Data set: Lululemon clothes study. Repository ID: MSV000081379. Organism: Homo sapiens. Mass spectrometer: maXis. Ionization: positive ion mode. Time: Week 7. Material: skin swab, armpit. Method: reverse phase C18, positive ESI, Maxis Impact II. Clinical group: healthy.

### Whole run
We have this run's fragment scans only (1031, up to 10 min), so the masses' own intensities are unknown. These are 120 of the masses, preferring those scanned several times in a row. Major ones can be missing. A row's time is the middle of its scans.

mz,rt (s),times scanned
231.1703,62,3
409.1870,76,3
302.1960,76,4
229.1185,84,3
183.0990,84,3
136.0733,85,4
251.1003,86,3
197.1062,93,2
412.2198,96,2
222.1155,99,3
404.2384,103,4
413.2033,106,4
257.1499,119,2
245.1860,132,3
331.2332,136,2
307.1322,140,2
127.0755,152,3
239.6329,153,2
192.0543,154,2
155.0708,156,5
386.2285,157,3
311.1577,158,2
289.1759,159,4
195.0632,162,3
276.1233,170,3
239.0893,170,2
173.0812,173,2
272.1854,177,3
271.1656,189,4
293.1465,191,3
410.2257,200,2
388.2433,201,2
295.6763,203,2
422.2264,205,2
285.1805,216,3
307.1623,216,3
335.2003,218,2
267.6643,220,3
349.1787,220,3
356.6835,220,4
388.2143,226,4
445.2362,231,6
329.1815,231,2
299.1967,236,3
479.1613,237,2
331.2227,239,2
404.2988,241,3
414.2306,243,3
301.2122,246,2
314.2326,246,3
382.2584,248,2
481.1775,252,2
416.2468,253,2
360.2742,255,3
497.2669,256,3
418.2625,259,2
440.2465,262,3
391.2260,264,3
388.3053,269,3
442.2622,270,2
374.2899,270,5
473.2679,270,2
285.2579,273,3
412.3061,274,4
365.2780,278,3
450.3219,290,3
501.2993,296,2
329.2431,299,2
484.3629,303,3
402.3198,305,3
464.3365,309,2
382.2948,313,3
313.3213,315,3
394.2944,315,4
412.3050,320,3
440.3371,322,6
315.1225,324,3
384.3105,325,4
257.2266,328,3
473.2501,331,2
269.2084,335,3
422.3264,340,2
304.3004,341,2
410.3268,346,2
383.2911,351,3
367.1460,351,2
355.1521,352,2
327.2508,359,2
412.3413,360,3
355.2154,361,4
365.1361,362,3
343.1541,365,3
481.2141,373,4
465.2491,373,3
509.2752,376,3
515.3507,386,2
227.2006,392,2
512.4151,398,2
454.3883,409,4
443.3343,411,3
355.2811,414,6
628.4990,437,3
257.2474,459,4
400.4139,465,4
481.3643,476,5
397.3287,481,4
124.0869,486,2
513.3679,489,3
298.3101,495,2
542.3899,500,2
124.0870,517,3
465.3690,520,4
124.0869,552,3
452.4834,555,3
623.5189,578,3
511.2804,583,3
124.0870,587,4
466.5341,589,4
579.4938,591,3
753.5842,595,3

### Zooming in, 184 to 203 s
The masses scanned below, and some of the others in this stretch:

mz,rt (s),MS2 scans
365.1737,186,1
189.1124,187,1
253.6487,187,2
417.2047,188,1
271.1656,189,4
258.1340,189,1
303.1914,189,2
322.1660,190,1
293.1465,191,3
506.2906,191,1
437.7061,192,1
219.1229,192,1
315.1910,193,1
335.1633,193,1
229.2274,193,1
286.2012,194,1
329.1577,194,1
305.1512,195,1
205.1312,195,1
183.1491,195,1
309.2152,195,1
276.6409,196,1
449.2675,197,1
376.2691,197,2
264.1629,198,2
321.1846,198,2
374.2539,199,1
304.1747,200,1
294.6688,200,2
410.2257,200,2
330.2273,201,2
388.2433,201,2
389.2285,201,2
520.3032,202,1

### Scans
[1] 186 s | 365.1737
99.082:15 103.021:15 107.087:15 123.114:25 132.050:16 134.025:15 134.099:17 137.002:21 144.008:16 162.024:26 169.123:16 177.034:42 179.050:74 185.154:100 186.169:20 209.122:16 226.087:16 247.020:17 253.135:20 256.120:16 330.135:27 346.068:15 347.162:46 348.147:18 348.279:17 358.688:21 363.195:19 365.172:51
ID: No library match. Formula: undetermined. Neutral losses: NH3 to 348.147, H2O to 347.162, H2O + NH3 to 330.135. By mass alone: 107.087 C8H11+.

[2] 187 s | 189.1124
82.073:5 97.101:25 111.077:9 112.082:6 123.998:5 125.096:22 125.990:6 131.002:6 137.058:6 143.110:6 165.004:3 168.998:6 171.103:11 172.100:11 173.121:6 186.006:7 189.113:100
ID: Ion C9H17O4+, likely [M+H]+ of C9H16O4; structure open.

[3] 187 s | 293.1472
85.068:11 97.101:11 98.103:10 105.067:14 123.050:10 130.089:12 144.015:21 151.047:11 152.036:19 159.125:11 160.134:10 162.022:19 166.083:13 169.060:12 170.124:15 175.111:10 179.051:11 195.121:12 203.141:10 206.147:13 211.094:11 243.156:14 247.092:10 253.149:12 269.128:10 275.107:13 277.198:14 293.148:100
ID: Ion C13H22N2NaO4+, likely [M+Na]+ of C13H22N2O4; structure open. Estimated probability 0.75. Class: Carboxylic acids and derivatives. This ion alone may not settle the call.
Fragment ions: 293.148: C13H22N2NaO4+ (precursor); 247.092: C12H16NaO4+ loss of CH6N2; 211.094: C9H16NaO4+ loss of C4H6N2; 166.083: C7H13NNaO2+; 160.134: C8H18NO2+; 151.047: C5H8N2NaO2+; 97.101: C7H13+

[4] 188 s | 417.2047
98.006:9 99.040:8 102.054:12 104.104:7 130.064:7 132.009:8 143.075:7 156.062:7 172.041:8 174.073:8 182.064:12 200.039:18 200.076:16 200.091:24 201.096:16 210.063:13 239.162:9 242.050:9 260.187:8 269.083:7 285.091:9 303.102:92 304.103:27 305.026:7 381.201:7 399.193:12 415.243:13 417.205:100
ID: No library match. Formula candidates: C19H33N2O6S+, score 0.32. Neutral losses: H2O to 399.193. By mass alone: 102.054 C4H8NO2+.

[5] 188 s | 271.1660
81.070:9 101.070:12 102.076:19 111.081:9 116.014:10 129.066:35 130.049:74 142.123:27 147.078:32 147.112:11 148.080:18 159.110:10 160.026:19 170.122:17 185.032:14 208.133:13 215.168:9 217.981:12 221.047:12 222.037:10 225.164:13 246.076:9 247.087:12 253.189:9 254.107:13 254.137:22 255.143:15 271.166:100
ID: Elutes with scan 3, and together they fit one molecule, C13H22N2O4, as [M+Na]+ there and [M+H]+ here. The ion is then C13H23N2O4+.
Fragment ions: 271.166: C13H23N2O4+ (precursor); 254.137: C13H20NO4+ loss of NH3; 208.133: C12H18NO2+ loss of CH5NO2; 147.112: C6H15N2O2+; 147.078: C5H11N2O3+; 142.123: C8H16NO+; 130.049: C5H8NO3+; 129.066: C5H9N2O2+; 111.081: C7H11O+; 101.070: C4H9N2O+; 81.070: C6H9+

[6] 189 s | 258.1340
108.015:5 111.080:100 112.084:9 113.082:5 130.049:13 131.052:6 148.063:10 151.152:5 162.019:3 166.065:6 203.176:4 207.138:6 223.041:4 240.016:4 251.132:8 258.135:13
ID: Tentative composition C12H20NO5+. A better scan would help confirm this. Estimated probability 0.81.
Fragment ions: 258.135: C12H20NO5+ (precursor); 130.049: C5H8NO3+; 111.080: C7H11O+

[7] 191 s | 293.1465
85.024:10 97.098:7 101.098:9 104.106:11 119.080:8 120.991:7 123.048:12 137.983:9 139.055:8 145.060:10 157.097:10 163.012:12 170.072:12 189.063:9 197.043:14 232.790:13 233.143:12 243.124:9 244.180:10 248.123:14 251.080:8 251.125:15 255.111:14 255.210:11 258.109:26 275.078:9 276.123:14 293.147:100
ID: Ion C13H22N2NaO4+, likely [M+Na]+ of C13H22N2O4; structure open. Estimated probability 0.77. Class: Carboxylic acids and derivatives. This ion alone may not settle the call.
Fragment ions: 293.147: C13H22N2NaO4+ (precursor); 276.123: C13H19NNaO4+ loss of NH3; 251.125: C12H20NaO4+ loss of CH2N2; 248.123: C12H19NNaO3+ loss of CH3NO; 189.063: C8H10N2NaO2+; 163.012: C5H4N2NaO3+; 139.055: C11H7+; 119.080: C4H11N2O2+; 104.106: C5H14NO+

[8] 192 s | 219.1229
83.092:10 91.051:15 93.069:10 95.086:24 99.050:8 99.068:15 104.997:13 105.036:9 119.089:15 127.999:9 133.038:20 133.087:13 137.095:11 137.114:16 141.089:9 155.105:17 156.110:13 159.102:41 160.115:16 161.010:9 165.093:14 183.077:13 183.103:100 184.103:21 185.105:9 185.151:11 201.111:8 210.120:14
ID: Ion formula C10H19O5+; adduct and structure open. Estimated probability 0.91.
Fragment ions: 201.111: C10H17O4+ loss of H2O; 183.103: C10H15O3+ loss of 2 H2O; 165.093: C10H13O2+ loss of 3 H2O; 159.102: C8H15O3+ loss of C2H4O2; 155.105: C9H15O2+ loss of CH2O2 + H2O; 137.095: C9H13O+; 133.087: C6H13O3+ loss of C4H6O2; 95.086: C7H11+; 93.069: C7H9+

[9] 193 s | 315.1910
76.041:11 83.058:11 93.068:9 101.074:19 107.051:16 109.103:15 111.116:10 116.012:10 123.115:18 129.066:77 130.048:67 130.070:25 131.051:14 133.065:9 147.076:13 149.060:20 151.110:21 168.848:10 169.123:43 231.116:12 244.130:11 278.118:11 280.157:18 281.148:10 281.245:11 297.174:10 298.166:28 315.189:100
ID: Tentative composition C15H27N2O5+. Estimated probability 0.57. Class: Carboxylic acids and derivatives.
Fragment ions: 315.189: C15H27N2O5+ (precursor); 298.166: C15H24NO5+ loss of NH3; 281.148: C14H21N2O4+; 280.157: C15H22NO4+ loss of H2O + NH3; 231.116: C13H15N2O2+; 169.123: C10H17O2+; 151.110: C10H15O+; 149.060: C9H9O2+; 147.076: C5H11N2O3+; 133.065: C9H9O+; 130.048: C5H8NO3+; 129.066: C5H9N2O2+; 123.115: C9H15+; 111.116: C8H15+; 109.103: C8H13+; 107.051: C7H7O+; 93.068: C7H9+; 76.041: C2H6NO2+

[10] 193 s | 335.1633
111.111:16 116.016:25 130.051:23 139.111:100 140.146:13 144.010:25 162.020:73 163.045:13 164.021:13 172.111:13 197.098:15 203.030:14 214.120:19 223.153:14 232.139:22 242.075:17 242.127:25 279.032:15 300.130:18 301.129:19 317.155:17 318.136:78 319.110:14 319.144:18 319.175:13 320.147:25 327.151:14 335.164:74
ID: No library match. Formula candidates: C14H27N2O5S+, score 0.56. The first would be C14H26N2O5S as [M+H]+. Under C14H27N2O5S+: peaks explained: 318.136 C14H24NO5S+, 317.155 C14H25N2O4S+, 300.130 C14H22NO4S+, 232.139 C11H22NO2S+, 223.153 C10H23O5+, 197.098 C11H17OS+, 172.111 C12H14N+, 144.010 C5H6NO2S+, 139.111 C9H15O+, 130.051 C5H8NO3+, 116.016 C4H6NOS+. Neutral losses: NH3 to 318.136, H2O to 317.155.

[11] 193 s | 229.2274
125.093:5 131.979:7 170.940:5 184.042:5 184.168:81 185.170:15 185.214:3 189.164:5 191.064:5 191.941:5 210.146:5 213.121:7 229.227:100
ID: Likely N-[3-(dimethylamino)propyl]octanamide, CCCCCCCC(=O)NCCCN(C)C (C13H28N2O, [M+H]+). Estimated probability 0.73. Class: Fatty Acyls. A better scan would help confirm this.
Chance of each structure for C13H28N2O [M+H]+: N-[3-(dimethylamino)propyl]octanamide, CCCCCCCC(=O)NCCCN(C)C: 0.73; not listed: 0.27
Fragment ions: 229.227: C13H29N2O+ (precursor); 184.168: C11H22NO+ loss of C2H7N

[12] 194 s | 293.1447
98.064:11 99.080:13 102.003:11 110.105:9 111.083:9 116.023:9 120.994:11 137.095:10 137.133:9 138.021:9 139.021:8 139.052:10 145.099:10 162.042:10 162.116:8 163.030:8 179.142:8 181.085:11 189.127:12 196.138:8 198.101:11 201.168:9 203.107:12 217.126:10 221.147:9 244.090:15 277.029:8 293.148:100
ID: Tentative composition C13H22N2NaO4+. This ion alone may not settle the call. Estimated probability 0.82.
Fragment ions: 293.148: C13H22N2NaO4+ (precursor); 203.107: C13H15O2+; 189.127: C11H18NaO+; 137.133: C10H17+; 99.080: C6H11O+

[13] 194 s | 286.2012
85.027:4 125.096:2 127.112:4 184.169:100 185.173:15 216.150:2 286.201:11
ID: Tentative composition C15H28NO4+. Estimated probability 0.68.
Fragment ions: 286.201: C15H28NO4+ (precursor); 184.169: C11H22NO+; 127.112: C8H15O+; 85.027: C4H5O2+

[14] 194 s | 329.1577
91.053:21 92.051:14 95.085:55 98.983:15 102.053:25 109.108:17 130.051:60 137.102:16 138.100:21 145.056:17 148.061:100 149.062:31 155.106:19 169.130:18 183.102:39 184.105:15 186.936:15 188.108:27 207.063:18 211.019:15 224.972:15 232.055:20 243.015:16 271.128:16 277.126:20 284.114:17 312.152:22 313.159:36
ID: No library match. Formula: undetermined. Neutral losses: C6H10O4 to 183.102. By mass alone: 102.053 C4H8NO2+.

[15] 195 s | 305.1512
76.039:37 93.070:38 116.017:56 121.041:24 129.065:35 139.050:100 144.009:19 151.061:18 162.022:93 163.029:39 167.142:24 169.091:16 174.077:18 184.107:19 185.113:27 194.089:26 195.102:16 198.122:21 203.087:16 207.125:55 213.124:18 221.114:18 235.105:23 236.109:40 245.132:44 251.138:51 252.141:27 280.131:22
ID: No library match. Formula: undetermined. Neutral losses: C2H4O2 to 245.132. By mass alone: 76.039 C2H6NO2+.

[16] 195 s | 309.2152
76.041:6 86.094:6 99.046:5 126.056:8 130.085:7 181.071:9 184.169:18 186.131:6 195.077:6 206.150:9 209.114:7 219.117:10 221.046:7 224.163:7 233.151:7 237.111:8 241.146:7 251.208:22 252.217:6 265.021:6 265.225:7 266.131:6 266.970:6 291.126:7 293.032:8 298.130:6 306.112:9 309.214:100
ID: Ion formula C15H30N2NaO3+; adduct and structure open. This ion alone may not settle the call.

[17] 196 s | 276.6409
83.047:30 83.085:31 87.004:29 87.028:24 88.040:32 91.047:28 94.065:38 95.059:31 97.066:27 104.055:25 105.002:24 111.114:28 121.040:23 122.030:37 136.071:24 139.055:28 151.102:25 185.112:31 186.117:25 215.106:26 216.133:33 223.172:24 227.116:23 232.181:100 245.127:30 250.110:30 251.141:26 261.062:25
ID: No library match. Formula: undetermined.

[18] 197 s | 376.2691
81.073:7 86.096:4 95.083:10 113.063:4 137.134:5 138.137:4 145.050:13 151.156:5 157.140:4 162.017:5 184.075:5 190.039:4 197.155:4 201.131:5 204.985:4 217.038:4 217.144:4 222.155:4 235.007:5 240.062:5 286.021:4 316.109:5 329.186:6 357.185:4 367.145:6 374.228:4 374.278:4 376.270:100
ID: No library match. Formula: undetermined. By mass alone: 137.134 C10H17+, 86.096 C5H12N+.

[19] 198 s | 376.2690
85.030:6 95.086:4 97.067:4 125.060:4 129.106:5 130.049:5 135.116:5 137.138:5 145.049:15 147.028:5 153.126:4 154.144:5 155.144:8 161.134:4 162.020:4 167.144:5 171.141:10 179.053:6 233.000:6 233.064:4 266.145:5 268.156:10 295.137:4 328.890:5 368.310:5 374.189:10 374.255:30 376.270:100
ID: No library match. Formula: undetermined. By mass alone: 97.067 C6H9O+, 95.086 C7H11+, 85.030 C4H5O2+.

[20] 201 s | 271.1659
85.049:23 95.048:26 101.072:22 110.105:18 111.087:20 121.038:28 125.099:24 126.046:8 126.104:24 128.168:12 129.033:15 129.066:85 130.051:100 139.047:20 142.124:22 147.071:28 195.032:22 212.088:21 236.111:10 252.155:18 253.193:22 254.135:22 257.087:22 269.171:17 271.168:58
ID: This mass peaks at the same time as that of scan 3, and the two masses fit one molecule, C13H22N2O4, as [M+Na]+ there and [M+H]+ here. The ion is then C13H23N2O4+.
Fragment ions: 271.168: C13H23N2O4+ (precursor); 142.124: C8H16NO+; 130.051: C5H8NO3+; 129.066: C5H9N2O2+; 129.033: C9H5O+; 121.038: C6H5N2O+; 101.072: C4H9N2O+; 95.048: C6H7O+

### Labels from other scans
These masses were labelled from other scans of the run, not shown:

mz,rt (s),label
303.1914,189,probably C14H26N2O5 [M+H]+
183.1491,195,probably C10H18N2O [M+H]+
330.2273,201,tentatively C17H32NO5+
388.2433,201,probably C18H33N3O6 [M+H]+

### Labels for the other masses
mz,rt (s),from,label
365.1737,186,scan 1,no label
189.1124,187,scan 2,probably C9H16O4 [M+H]+
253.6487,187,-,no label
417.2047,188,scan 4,no label
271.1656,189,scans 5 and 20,probably C13H22N2O4 [M+H]+
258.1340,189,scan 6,tentatively C12H20NO5+
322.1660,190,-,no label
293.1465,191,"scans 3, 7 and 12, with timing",probably [M+Na]+ of the molecule that gives 271.1656 (C13H22N2O4)
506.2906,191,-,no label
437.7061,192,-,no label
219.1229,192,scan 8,C10H19O5+
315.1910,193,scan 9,tentatively C15H27N2O5+
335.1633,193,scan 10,no label
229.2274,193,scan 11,"likely N-[3-(dimethylamino)propyl]octanamide, C13H28N2O [M+H]+, usually a lab contaminant"
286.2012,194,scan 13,tentatively C15H28NO4+
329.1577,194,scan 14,no label
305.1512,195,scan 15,no label
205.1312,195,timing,probably [M+Na]+ of the molecule that gives 183.1491 (C10H18N2O)
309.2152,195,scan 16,probably C15H30N2NaO3+
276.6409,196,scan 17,no label
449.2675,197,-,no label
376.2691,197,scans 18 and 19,no label
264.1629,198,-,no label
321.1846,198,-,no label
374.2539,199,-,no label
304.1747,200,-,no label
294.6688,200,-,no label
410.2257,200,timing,probably [M+Na]+ of the molecule that gives 388.2433 (C18H33N3O6)
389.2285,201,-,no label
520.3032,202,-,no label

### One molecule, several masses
- At 189 s, 2 masses probably come from one molecule, C13H22N2O4: 271.1656 [M+H]+ and 293.1465 [M+Na]+.
- At 195 s, 2 masses probably come from one molecule, C10H18N2O: 183.1491 [M+H]+ and 205.1312 [M+Na]+.
- At 201 s, 2 masses probably come from one molecule, C18H33N3O6: 388.2433 [M+H]+ and 410.2257 [M+Na]+.